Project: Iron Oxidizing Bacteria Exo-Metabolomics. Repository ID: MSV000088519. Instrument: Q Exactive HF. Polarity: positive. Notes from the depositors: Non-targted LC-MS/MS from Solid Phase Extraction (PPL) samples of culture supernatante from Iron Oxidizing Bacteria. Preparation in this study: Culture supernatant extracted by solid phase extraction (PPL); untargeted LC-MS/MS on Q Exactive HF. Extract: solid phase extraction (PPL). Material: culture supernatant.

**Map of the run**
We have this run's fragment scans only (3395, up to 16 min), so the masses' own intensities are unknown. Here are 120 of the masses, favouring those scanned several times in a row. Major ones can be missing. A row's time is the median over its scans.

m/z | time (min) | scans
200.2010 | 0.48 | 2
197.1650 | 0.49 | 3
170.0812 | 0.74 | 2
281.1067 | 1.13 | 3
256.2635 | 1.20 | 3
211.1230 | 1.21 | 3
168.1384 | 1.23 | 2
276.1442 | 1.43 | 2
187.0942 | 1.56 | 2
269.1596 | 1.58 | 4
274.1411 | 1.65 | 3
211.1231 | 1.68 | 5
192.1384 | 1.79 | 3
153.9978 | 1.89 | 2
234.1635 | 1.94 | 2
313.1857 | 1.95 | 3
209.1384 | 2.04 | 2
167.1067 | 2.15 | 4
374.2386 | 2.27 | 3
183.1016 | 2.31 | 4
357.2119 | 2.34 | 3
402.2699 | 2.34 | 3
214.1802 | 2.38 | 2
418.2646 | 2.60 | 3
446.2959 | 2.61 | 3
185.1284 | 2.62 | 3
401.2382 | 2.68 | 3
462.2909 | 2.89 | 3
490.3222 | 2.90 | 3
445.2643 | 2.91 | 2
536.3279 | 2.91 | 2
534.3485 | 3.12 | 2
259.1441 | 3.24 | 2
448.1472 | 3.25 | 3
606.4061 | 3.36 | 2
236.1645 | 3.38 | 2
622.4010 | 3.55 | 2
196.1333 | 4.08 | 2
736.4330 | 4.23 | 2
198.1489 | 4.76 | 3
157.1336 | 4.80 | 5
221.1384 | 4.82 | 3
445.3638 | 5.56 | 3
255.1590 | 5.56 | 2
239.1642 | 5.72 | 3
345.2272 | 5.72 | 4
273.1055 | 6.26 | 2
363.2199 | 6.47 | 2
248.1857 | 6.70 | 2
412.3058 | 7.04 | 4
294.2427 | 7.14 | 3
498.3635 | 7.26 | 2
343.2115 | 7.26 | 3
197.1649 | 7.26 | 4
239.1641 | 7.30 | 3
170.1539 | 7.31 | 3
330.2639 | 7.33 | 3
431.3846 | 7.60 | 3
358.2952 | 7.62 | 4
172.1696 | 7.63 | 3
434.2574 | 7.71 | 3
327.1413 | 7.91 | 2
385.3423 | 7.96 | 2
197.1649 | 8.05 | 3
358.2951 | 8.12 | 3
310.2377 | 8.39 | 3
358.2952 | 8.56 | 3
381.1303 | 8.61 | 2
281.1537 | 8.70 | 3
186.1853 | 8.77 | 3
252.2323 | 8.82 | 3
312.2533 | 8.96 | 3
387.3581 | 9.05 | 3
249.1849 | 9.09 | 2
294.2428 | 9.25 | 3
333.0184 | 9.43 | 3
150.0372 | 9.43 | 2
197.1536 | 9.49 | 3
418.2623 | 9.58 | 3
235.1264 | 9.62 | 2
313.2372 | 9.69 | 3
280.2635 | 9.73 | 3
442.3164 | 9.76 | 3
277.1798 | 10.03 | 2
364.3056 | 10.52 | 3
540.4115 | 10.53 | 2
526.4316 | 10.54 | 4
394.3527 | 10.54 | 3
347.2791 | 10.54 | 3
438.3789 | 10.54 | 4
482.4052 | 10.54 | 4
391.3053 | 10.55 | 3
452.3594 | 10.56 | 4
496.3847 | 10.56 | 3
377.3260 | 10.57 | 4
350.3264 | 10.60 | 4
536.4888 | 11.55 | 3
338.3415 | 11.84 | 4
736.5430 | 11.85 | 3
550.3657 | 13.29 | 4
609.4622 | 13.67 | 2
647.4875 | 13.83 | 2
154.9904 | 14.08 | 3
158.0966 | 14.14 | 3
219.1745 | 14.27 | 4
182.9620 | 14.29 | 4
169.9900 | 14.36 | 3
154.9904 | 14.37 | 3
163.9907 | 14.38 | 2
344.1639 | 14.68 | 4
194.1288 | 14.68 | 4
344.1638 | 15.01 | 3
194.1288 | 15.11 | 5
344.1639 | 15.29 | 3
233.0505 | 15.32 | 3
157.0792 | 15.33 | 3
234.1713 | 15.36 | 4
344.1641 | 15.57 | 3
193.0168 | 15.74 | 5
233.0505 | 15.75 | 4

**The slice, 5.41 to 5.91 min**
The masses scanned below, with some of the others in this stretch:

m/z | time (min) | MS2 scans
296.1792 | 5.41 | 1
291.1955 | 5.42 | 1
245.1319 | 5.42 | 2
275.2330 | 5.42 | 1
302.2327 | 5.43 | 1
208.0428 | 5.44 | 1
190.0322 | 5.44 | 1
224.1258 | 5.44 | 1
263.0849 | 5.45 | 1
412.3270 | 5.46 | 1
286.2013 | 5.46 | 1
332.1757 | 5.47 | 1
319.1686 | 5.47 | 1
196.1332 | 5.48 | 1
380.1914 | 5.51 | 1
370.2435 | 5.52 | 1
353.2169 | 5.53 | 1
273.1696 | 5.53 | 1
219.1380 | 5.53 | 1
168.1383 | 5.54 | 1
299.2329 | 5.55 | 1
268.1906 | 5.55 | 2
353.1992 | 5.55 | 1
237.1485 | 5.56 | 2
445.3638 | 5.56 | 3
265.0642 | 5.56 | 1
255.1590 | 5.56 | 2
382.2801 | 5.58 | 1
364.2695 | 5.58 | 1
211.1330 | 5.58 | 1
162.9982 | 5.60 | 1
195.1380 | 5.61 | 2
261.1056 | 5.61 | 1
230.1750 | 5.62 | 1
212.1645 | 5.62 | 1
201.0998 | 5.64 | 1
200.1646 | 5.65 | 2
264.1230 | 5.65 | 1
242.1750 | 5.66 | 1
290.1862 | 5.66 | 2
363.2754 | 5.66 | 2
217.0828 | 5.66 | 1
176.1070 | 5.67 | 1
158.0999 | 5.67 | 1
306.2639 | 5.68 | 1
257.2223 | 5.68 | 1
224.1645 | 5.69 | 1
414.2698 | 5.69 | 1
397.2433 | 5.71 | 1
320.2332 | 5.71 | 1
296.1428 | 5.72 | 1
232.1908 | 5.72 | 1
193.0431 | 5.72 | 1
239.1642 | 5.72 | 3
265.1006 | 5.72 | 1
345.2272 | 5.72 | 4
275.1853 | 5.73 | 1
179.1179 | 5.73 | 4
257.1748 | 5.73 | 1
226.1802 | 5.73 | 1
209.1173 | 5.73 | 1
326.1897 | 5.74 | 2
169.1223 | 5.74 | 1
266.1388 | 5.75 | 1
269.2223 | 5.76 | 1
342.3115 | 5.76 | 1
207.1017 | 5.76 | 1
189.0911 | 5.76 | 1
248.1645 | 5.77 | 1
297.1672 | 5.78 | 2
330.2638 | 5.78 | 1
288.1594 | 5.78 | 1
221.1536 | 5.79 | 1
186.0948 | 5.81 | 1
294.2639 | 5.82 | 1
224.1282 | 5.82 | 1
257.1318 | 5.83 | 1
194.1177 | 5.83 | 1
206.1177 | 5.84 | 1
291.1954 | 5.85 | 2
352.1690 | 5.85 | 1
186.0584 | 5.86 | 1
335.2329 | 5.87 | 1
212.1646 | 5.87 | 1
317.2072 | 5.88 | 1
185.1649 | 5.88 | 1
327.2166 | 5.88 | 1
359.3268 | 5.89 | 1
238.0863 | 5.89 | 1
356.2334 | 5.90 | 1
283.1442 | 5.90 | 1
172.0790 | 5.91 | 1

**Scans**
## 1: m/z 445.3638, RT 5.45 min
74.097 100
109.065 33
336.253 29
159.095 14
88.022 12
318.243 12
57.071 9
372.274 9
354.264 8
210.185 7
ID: By mass alone: 109.065 C7H9O+, 74.097 C4H12N+. Formula candidates: C24H49N2O5+ 0.29. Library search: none.

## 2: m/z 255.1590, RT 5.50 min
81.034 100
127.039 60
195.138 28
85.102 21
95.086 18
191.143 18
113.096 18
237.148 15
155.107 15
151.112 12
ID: Ion formula C14H23O4+; adduct and structure open.
Peaks:
- 81.034 C5H5O+
- 85.102 C6H13+
- 95.086 C7H11+
- 113.096 C7H13O+
- 127.039 C6H7O3+
- 151.112 C10H15O+
- 155.107 C9H15O2+
- 191.143 C13H19O+ (CH2O2 + H2O lost)
- 195.138 C12H19O2+ (C2H4O2 lost)

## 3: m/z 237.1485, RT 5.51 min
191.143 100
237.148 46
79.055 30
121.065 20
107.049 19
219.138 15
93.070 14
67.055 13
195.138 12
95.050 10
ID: Ion formula C14H21O3+; adduct and structure open.
Peaks:
- 67.055 C5H7+
- 79.055 C6H7+
- 93.070 C7H9+
- 95.050 C6H7O+
- 107.049 C7H7O+
- 121.065 C8H9O+
- 191.143 C13H19O+ (CH2O2 lost)
- 195.138 C12H19O2+ (C2H2O lost)
- 219.138 C14H19O2+ (H2O lost)
- 237.148 precursor

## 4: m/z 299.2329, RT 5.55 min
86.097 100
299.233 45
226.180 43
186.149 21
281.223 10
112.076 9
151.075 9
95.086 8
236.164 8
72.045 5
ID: Ion C16H31N2O3+, likely [M+H]+ of C16H30N2O3; structure open.
Peaks:
- 72.045 C3H6NO+
- 86.097 C5H12N+
- 95.086 C7H11+
- 112.076 C6H10NO+
- 151.075 C9H11O2+
- 186.149 C10H20NO2+
- 226.180 C13H24NO2+ (C3H7NO lost)
- 236.164 C14H22NO2+
- 281.223 C16H29N2O2+ (H2O lost)
- 299.233 precursor

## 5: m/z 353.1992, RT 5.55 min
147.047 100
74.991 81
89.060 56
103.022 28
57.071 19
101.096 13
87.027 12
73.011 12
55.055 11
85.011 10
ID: Best ion formula, uncertain: C16H33O6S+.
Peaks:
- 55.055 C4H7+
- 57.071 C4H9+
- 73.011 C3H5S+
- 74.991 C2H3OS+
- 85.011 C4H5S+
- 87.027 C4H7S+
- 89.060 C4H9O2+
- 101.096 C6H13O+
- 103.022 C4H7OS+
- 147.047 C6H11O2S+

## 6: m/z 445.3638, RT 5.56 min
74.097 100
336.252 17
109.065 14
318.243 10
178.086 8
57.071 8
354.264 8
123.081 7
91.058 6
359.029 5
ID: By mass alone: 123.081 C8H11O+, 109.065 C7H9O+, 74.097 C4H12N+. Formula candidates: C24H49N2O5+ 0.36. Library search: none.

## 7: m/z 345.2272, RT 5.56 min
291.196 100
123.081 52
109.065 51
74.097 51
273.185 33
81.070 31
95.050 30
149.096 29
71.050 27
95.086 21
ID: [M+H]+ of C18H32O6; a weak lead is delta14-9-PhytoF, CCC(O)C=CC(O)C1CC(O)C(CCCCCCCC(=O)O)O1 or something close to it.
Possible structures for C18H32O6 [M+H]+ (probability):
- delta14-9-PhytoF, CCC(O)C=CC(O)C1CC(O)C(CCCCCCCC(=O)O)O1 6%
- delta14-10-PhytoF, CCC(O)C=CC1OC(C(O)CCCCCCCC(=O)O)CC1O 5%
- FA 18:2+4O, CCC(O)C1CC(O)C(C=CC(O)CCCCCCCC(=O)O)O1 4%
- delta10-13-PhytoF, CCC1OC(C(O)C=CC(O)CCCCCCCC(=O)O)CC1O 3%
- other 82%
Peaks:
- 71.050 C4H7O+
- 81.070 C6H9+
- 95.050 C6H7O+
- 95.086 C7H11+
- 109.065 C7H9O+
- 123.081 C8H11O+
- 149.096 C10H13O+
- 273.185 C18H25O2+
- 291.196 C18H27O3+ (3 H2O lost)

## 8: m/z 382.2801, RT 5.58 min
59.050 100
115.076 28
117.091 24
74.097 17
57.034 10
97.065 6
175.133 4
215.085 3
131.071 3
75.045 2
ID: Ion C18H40NO7+, likely [M+NH4]+ of C18H36O7; structure open. Likely class: Organooxygen compounds.
Peaks:
- 57.034 C3H5O+
- 59.050 C3H7O+
- 97.065 C6H9O+
- 115.076 C6H11O2+
- 117.091 C6H13O2+

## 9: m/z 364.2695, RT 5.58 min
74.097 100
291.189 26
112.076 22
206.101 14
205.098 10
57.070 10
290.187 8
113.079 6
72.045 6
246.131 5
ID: Best ion formula, uncertain: C18H38NO6+. This ion alone may not settle the call.
Peaks:
- 57.070 C4H9+
- 72.045 C3H6NO+
- 74.097 C4H12N+
- 112.076 C6H10NO+

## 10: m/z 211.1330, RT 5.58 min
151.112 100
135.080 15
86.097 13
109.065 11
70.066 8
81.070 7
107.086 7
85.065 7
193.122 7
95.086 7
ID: Precursor loses C2H4O2 to 151.112. By mass alone: 151.112 C10H15O+, 135.080 C9H11O+, 109.065 C7H9O+, 107.086 C8H11+, 95.086 C7H11+, 86.097 C5H12N+, 85.065 C5H9O+, 81.070 C6H9+. No confident formula. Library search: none.

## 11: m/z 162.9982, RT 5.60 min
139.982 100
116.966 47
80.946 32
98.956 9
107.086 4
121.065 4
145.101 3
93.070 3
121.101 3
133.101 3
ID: Likely inorganic or metal-containing ion.

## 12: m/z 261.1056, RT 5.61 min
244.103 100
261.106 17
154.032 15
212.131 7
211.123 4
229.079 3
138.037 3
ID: Best ion formula, uncertain: C14H17N2OS+.
Possible structures for C14H16N2OS [M+H]+ (probability):
- 4-(4-amino-3-methylphenyl)sulfinyl-2-methylaniline, Cc1cc(S(=O)c2ccc(N)c(C)c2)ccc1N 39%
- N-methyl-4-[4-(methylamino)phenyl]sulfinylaniline, CNc1ccc(S(=O)c2ccc(NC)cc2)cc1 11%
- 4-(4-amino-2-methylphenyl)sulfinyl-3-methylaniline, Cc1cc(N)ccc1S(=O)c1ccc(N)cc1C 5%
- other 45%
Peaks:
- 154.032 C7H8NOS+
- 244.103 C14H16N2S+•
- 261.106 precursor

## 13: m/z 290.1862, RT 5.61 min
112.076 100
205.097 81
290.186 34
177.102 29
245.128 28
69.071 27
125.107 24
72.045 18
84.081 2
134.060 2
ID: Precursor ion composition C16H24N3O2+; no structure assigned.
Peaks:
- 69.071 C5H9+
- 72.045 C3H6NO+
- 112.076 C6H10NO+
- 125.107 C7H13N2+
- 177.102 C10H13N2O+
- 205.097 C11H13N2O2+ (C5H11N lost)
- 245.128 C14H17N2O2+ (C2H7N lost)
- 290.186 precursor

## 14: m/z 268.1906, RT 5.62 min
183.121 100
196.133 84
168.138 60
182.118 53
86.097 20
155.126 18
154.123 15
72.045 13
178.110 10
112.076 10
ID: Ion formula C15H26NO3+; adduct and structure open.
Peaks:
- 72.045 C3H6NO+
- 86.097 C5H12N+
- 112.076 C6H10NO+
- 154.123 C9H16NO+
- 168.138 C10H18NO+
- 182.118 C10H16NO2+ (C5H10O lost)
- 196.133 C11H18NO2+ (C4H8O lost)

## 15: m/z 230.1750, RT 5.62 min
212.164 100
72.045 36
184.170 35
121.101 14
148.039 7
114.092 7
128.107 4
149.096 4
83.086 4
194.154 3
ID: Ion C12H24NO3+, likely [M+H]+ of C12H23NO3; structure open. Likely class: Fatty Acyls.
Possible structures for C12H23NO3 [M+H]+ (probability):
- 10-(dimethylamino)-10-oxodecanoic acid, CN(C)C(=O)CCCCCCCCC(=O)O (in silico) 20%
- other 80%
Peaks:
- 72.045 C3H6NO+
- 114.092 C6H12NO+
- 121.101 C9H13+
- 128.107 C7H14NO+
- 184.170 C11H22NO+ (CH2O2 lost)
- 212.164 C12H22NO2+ (H2O lost)

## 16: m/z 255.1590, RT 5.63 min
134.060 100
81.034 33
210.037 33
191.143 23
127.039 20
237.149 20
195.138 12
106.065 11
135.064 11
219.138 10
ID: Best ion formula, uncertain: C14H23O4+. Much of the strong signal is not assigned to this ion.

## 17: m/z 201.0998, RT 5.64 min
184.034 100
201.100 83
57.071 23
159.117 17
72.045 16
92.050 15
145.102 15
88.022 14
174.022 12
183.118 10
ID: Ion formula C10H14N2NaO+; adduct and structure open. This ion alone may not settle the call.

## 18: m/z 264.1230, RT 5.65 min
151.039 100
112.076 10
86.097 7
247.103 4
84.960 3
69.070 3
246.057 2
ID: Ion formula C14H18NO4+; adduct and structure open.
Peaks:
- 86.097 C5H12N+
- 112.076 C6H10NO+
- 151.039 C8H7O3+

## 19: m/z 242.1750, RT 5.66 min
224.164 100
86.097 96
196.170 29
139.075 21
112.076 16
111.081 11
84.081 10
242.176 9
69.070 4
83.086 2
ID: Ion C13H24NO3+, likely [M+H]+ of C13H23NO3; structure open.
Possible structures for C13H23NO3 [M+H]+ (probability):
- O=C(O)CCCCCCC(=O)N1CCCCC1 (in silico) 19%
- other 81%
Peaks:
- 84.081 C5H10N+
- 86.097 C5H12N+
- 111.081 C7H11O+
- 112.076 C6H10NO+
- 139.075 C8H11O2+
- 196.170 C12H22NO+ (CH2O2 lost)
- 224.164 C13H22NO2+ (H2O lost)
- 242.176 precursor

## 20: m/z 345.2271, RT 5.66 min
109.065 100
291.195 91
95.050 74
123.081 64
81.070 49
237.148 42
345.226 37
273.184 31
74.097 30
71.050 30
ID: Precursor loses 3 H2O to 291.195. By mass alone: 123.081 C8H11O+, 109.065 C7H9O+, 95.050 C6H7O+, 81.070 C6H9+, 74.097 C4H12N+, 71.050 C4H7O+. No confident formula. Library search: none.

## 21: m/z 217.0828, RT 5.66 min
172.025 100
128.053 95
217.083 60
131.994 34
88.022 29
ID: Ion C9H17N2S2+, likely [M+H]+ of C9H16N2S2; structure open.
Possible structures for C9H16N2S2 [M+H]+ (probability):
- CN(C)C(=S)C(=S)N1CCCCC1 (in silico) 10%
- other 90%
Peaks:
- 88.022 C3H6NS+
- 128.053 C6H10NS+ (C3H7NS lost)
- 131.994 C4H6NS2+ (C5H11N lost)
- 172.025 C7H10NS2+ (C2H7N lost)
- 217.083 precursor

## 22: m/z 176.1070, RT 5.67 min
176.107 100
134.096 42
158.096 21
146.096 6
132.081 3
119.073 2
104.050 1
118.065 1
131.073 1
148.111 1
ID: Ion C11H14NO+, likely [M+H]+ of C11H13NO; structure open.
Peaks:
- 132.081 C9H10N+ (C2H4O lost)
- 134.096 C9H12N+ (C2H2O lost)
- 146.096 C10H12N+ (CH2O lost)
- 158.096 C11H12N+ (H2O lost)
- 176.107 precursor

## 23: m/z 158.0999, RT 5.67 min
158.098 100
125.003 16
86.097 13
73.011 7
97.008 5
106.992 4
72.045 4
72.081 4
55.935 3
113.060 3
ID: By mass alone: 86.097 C5H12N+, 72.081 C4H10N+. No confident formula. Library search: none.

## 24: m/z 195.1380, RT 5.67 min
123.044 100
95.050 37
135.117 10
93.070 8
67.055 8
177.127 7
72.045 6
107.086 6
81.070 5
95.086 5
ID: Ion C12H19O2+, likely [M+H]+ of C12H18O2; structure open.
Peaks:
- 67.055 C5H7+
- 81.070 C6H9+
- 93.070 C7H9+
- 95.050 C6H7O+
- 95.086 C7H11+
- 107.086 C8H11+ (C4H8O2 lost)
- 123.044 C7H7O2+ (C5H12 lost)
- 135.117 C10H15+ (C2H4O2 lost)
- 177.127 C12H17O+ (H2O lost)

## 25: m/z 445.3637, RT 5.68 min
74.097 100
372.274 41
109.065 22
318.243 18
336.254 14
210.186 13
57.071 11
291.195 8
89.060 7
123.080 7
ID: By mass alone: 123.080 C8H11O+, 109.065 C7H9O+, 89.060 C4H9O2+, 74.097 C4H12N+, 57.071 C4H9+. No confident formula. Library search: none.

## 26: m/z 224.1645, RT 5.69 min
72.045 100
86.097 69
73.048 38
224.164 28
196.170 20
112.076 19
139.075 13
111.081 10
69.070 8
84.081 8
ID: Elutes with scan 19, and together they fit one molecule, C13H23NO3, as [M+H]+ there and [M+H-H2O]+ here. The ion is then C13H22NO2+.
Possible structures for C13H23NO3 [M+H-H2O]+ (probability):
- O=C(O)CCCCCCC(=O)N1CCCCC1 (in silico) 17%
- other 83%
Peaks:
- 69.070 C5H9+
- 72.045 C3H6NO+
- 84.081 C5H10N+
- 86.097 C5H12N+
- 111.081 C7H11O+
- 112.076 C6H10NO+
- 139.075 C8H11O2+ (C5H11N lost)
- 196.170 C12H22NO+ (CO lost)
- 224.164 precursor

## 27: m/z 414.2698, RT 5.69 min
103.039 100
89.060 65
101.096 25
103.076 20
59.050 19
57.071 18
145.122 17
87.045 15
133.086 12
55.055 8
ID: Tentatively CCCCOCCOCCOCCOCCOCCOCCOCC(=O)O (C18H36O9, [M+NH4]+).
Possible structures for C18H36O9 [M+NH4]+ (probability):
- CCCCOCCOCCOCCOCCOCCOCCOCC(=O)O 66%
- CC(C)(C)OC(=O)COCCOCCOCCOCCOCCOCCO 4%
- other 30%
Peaks:
- 55.055 C4H7+
- 57.071 C4H9+
- 59.050 C3H7O+
- 87.045 C4H7O2+
- 89.060 C4H9O2+
- 101.096 C6H13O+
- 103.039 C4H7O3+
- 103.076 C5H11O2+
- 133.086 C6H13O3+
- 145.122 C8H17O2+

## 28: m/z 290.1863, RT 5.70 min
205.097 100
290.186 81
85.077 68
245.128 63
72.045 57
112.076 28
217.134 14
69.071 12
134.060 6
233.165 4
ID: Precursor loses C2H7N to 245.128. Formula candidates: C16H24N3O2+ 0.71. If C16H24N3O2+: assigned ions: 245.128 C14H17N2O2+, 217.134 C13H17N2O+, 205.097 C11H13N2O2+, 134.060 C8H8NO+, 112.076 C6H10NO+, 85.077 C4H9N2+, 72.045 C3H6NO+, 69.071 C5H9+. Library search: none.

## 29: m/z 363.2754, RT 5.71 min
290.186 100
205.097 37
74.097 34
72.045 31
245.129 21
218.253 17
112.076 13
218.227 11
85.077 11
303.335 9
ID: By mass alone: 112.076 C6H10NO+, 85.077 C4H9N2+, 74.097 C4H12N+, 72.045 C3H6NO+. No confident formula. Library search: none.

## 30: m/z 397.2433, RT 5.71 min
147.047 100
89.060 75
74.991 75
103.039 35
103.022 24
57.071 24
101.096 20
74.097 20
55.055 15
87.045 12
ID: Elutes with scan 27, and together they fit one molecule, C18H36O9, as [M+NH4]+ there and [M+H]+ here. That would make the ion C18H37O9+.

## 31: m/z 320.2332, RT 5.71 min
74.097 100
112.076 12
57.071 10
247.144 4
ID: Best ion formula, uncertain: C18H30N3O2+.
Peaks:
- 57.071 C4H9+
- 74.097 C4H12N+
- 112.076 C6H10NO+
- 247.144 C14H19N2O2+ (C4H11N lost)

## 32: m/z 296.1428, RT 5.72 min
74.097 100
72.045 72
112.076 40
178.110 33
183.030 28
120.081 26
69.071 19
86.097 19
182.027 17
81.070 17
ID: By mass alone: 120.081 C8H10N+, 112.076 C6H10NO+, 86.097 C5H12N+, 81.070 C6H9+, 74.097 C4H12N+, 72.045 C3H6NO+, 69.071 C5H9+. Formula candidates: C14H22N3O2S+ 0.43. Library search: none.

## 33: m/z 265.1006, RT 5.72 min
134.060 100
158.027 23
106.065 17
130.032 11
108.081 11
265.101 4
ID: Ion C13H17N2O2S+, likely [M+H]+ of C13H16N2O2S; structure open.
Peaks:
- 106.065 C7H8N+
- 108.081 C7H10N+
- 130.032 C5H8NOS+
- 134.060 C8H8NO+
- 158.027 C6H8NO2S+
- 265.101 precursor

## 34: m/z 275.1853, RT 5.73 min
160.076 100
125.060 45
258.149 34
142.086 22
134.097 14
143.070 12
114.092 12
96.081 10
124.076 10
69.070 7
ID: Best ion formula, uncertain: C14H27O5+. This ion alone may not settle the call. Much of the strong signal is not assigned to this ion.

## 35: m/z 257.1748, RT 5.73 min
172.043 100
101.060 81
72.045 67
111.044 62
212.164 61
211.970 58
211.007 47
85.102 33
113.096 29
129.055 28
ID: Best ion formula, uncertain: C14H25O4+.
Peaks:
- 85.102 C6H13+
- 101.060 C5H9O2+
- 111.044 C6H7O2+
- 113.096 C7H13O+
- 129.055 C6H9O3+

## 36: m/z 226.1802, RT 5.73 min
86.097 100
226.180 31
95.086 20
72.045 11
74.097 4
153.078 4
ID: Ion C13H24NO2+, likely [M+H]+ of C13H23NO2; structure open.
Peaks:
- 72.045 C3H6NO+
- 74.097 C4H12N+
- 86.097 C5H12N+
- 95.086 C7H11+
- 226.180 precursor

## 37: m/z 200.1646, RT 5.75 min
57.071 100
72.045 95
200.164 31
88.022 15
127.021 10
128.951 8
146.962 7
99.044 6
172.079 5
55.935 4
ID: Ion C11H22NO2+, likely [M+H]+ of C11H21NO2; structure open.
Peaks:
- 57.071 C4H9+
- 72.045 C3H6NO+
- 99.044 C5H7O2+
- 200.164 precursor

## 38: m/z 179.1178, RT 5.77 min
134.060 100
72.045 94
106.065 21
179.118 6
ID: Ion formula C10H15N2O+; adduct and structure open. Likely class: Benzene and substituted derivatives.
Peaks:
- 72.045 C3H6NO+
- 106.065 C7H8N+ (C3H7NO lost)
- 134.060 C8H8NO+ (C2H7N lost)
- 179.118 precursor

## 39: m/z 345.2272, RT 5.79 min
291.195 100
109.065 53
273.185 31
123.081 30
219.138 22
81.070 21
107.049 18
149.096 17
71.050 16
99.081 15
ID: Ion C18H33O6+, likely [M+H]+ of C18H32O6; structure open.
Possible structures for C18H32O6 [M+H]+ (probability):
- delta14-9-PhytoF, CCC(O)C=CC(O)C1CC(O)C(CCCCCCCC(=O)O)O1 8%
- FA 18:2+4O, CCC(O)C1CC(O)C(C=CC(O)CCCCCCCC(=O)O)O1 5%
- delta14-10-PhytoF, CCC(O)C=CC1OC(C(O)CCCCCCCC(=O)O)CC1O 4%
- other 83%
Peaks:
- 71.050 C4H7O+
- 81.070 C6H9+
- 99.081 C6H11O+
- 107.049 C7H7O+
- 109.065 C7H9O+
- 123.081 C8H11O+
- 149.096 C10H13O+
- 273.185 C18H25O2+

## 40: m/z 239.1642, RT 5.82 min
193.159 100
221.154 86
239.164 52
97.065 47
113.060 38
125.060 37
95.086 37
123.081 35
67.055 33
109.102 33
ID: Ion formula C14H23O3+; adduct and structure open.
Peaks:
- 67.055 C5H7+
- 95.086 C7H11+
- 97.065 C6H9O+
- 109.102 C8H13+
- 113.060 C6H9O2+
- 123.081 C8H11O+
- 125.060 C7H9O2+
- 193.159 C13H21O+ (CH2O2 lost)
- 221.154 C14H21O2+ (H2O lost)
- 239.164 precursor

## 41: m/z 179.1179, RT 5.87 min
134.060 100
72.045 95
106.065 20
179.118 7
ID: Ion formula C10H15N2O+; adduct and structure open. Likely class: Benzene and substituted derivatives.
Peaks:
- 72.045 C3H6NO+
- 106.065 C7H8N+ (C3H7NO lost)
- 134.060 C8H8NO+ (C2H7N lost)
- 179.118 precursor

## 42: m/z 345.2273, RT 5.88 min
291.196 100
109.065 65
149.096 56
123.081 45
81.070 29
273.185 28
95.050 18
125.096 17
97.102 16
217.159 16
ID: [M+H]+ of C18H32O6; a weak lead is delta14-9-PhytoF, CCC(O)C=CC(O)C1CC(O)C(CCCCCCCC(=O)O)O1 or something close to it.
Possible structures for C18H32O6 [M+H]+ (probability):
- delta14-9-PhytoF, CCC(O)C=CC(O)C1CC(O)C(CCCCCCCC(=O)O)O1 11%
- delta14-10-PhytoF, CCC(O)C=CC1OC(C(O)CCCCCCCC(=O)O)CC1O 5%
- FA 18:2+4O, CCC(O)C1CC(O)C(C=CC(O)CCCCCCCC(=O)O)O1 5%
- other 79%
Peaks:
- 81.070 C6H9+
- 95.050 C6H7O+
- 97.102 C7H13+
- 109.065 C7H9O+
- 123.081 C8H11O+
- 125.096 C8H13O+
- 149.096 C10H13O+
- 217.159 C15H21O+
- 273.185 C18H25O2+
- 291.196 C18H27O3+ (3 H2O lost)

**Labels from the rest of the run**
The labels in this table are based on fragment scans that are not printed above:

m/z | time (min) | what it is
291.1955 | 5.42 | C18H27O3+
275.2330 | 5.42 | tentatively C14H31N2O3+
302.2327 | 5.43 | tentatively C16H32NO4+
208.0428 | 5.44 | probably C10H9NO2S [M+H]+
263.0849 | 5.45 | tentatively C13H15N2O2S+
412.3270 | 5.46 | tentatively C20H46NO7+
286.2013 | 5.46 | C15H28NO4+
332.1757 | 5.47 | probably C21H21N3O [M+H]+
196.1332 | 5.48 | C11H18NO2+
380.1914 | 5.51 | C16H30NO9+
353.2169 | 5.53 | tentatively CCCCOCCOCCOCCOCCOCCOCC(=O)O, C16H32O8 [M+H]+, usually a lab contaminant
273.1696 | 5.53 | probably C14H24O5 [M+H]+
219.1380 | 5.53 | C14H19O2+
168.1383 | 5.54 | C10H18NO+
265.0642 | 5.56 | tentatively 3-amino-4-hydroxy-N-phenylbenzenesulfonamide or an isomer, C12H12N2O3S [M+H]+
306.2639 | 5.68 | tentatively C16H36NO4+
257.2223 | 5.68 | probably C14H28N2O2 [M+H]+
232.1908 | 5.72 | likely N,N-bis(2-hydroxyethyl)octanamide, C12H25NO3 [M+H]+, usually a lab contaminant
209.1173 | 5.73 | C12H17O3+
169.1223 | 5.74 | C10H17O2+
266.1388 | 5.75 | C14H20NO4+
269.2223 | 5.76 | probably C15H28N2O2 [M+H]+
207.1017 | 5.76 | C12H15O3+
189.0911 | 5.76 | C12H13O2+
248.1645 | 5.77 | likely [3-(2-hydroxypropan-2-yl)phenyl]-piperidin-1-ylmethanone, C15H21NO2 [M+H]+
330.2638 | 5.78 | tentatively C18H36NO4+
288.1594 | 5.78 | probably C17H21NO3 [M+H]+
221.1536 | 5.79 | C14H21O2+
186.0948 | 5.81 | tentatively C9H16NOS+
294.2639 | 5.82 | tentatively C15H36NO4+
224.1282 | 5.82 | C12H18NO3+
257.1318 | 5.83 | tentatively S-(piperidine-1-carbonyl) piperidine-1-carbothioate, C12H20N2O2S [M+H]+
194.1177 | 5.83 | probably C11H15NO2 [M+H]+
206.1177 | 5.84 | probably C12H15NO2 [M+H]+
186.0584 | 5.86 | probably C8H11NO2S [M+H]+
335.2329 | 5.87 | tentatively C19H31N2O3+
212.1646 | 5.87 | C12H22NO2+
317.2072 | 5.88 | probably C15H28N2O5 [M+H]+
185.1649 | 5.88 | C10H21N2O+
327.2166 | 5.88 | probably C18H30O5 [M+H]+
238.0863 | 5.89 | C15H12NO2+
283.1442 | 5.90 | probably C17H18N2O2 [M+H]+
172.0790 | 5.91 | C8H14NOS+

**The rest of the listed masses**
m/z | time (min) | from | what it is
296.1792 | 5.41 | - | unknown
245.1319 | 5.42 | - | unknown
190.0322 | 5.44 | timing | probably [M+H-H2O]+ of the molecule that gives 208.0428 (C10H9NO2S)
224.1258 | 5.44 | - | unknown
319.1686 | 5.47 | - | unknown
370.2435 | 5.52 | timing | probably [M+NH4]+ of the molecule that gives 353.2169 (tentatively CCCCOCCOCCOCCOCCOCCOCC(=O)O), usually a lab contaminant
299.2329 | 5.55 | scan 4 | probably C16H30N2O3 [M+H]+
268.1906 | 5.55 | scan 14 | C15H26NO3+
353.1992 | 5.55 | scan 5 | tentatively C16H33O6S+
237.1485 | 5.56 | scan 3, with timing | probably [M+H-2H2O]+ of the molecule that gives 273.1696 (C14H24O5)
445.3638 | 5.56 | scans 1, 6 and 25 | unknown
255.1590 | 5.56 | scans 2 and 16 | C14H23O4+
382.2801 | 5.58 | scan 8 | probably C18H36O7 [M+NH4]+
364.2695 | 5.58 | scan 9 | tentatively C18H38NO6+
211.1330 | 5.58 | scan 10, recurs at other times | unknown (perhaps background, or a peak's tail)
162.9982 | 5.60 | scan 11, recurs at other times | probably an inorganic or metal-containing ion (perhaps background, or a peak's tail)
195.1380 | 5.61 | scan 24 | probably C12H18O2 [M+H]+
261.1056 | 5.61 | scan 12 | tentatively C14H17N2OS+
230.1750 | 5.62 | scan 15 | probably C12H23NO3 [M+H]+
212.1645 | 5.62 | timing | probably [M+H-H2O]+ of the molecule that gives 230.1750 (C12H23NO3)
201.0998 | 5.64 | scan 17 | probably C10H14N2NaO+
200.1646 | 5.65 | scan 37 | probably C11H21NO2 [M+H]+
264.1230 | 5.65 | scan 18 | C14H18NO4+
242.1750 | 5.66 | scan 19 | probably C13H23NO3 [M+H]+
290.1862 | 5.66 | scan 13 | C16H24N3O2+
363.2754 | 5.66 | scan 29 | unknown
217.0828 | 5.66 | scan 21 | probably C9H16N2S2 [M+H]+
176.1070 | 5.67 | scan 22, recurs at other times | probably C11H13NO [M+H]+ (perhaps background, or a peak's tail)
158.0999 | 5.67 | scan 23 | unknown
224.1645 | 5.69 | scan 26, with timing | probably [M+H-H2O]+ of the molecule that gives 242.1750 (C13H23NO3)
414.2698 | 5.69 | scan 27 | tentatively CCCCOCCOCCOCCOCCOCCOCCOCC(=O)O, C18H36O9 [M+NH4]+, usually a lab contaminant
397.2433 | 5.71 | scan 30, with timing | probably [M+H]+ of the molecule that gives 414.2698 (tentatively CCCCOCCOCCOCCOCCOCCOCCOCC(=O)O), usually a lab contaminant
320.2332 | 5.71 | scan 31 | tentatively C18H30N3O2+
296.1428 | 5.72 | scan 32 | unknown
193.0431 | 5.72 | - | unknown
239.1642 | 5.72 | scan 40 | C14H23O3+
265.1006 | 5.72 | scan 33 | probably C13H16N2O2S [M+H]+
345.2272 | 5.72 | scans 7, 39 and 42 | tentatively delta14-9-PhytoF or an isomer, C18H32O6 [M+H]+
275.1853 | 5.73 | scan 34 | tentatively C14H27O5+ (the spectrum may be mixed)
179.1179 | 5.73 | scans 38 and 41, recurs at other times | C10H15N2O+ (perhaps background, or a peak's tail)
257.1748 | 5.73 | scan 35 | tentatively C14H25O4+
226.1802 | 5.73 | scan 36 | probably C13H23NO2 [M+H]+
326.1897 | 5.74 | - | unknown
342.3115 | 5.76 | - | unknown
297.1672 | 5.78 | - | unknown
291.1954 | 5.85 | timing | probably [M+H-2H2O]+ of the molecule that gives 327.2166 (C18H30O5)
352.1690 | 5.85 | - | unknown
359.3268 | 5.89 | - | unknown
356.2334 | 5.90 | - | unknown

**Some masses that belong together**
- At 5.44 min, 2 masses probably come from one molecule, C10H9NO2S: 208.0428 [M+H]+ and 190.0322 [M+H-H2O]+.
- At 5.53 min, 2 masses probably come from one molecule, tentatively CCCCOCCOCCOCCOCCOCCOCC(=O)O (C16H32O8), usually a lab contaminant: 353.2169 [M+H]+ and 370.2435 [M+NH4]+.
- At 5.53 min, 2 masses probably come from one molecule, C14H24O5: 273.1696 [M+H]+ and 237.1485 [M+H-2H2O]+.
- At 5.62 min, 2 masses probably come from one molecule, C12H23NO3: 230.1750 [M+H]+ and 212.1645 [M+H-H2O]+.
- At 5.66 min, 2 masses probably come from one molecule, C13H23NO3: 242.1750 [M+H]+ and 224.1645 [M+H-H2O]+.
- At 5.69 min, 2 masses probably come from one molecule, tentatively CCCCOCCOCCOCCOCCOCCOCCOCC(=O)O (C18H36O9), usually a lab contaminant: 414.2698 [M+NH4]+ and 397.2433 [M+H]+.
- At 5.88 min, 2 masses probably come from one molecule, C18H30O5: 327.2166 [M+H]+ and 291.1954 [M+H-2H2O]+.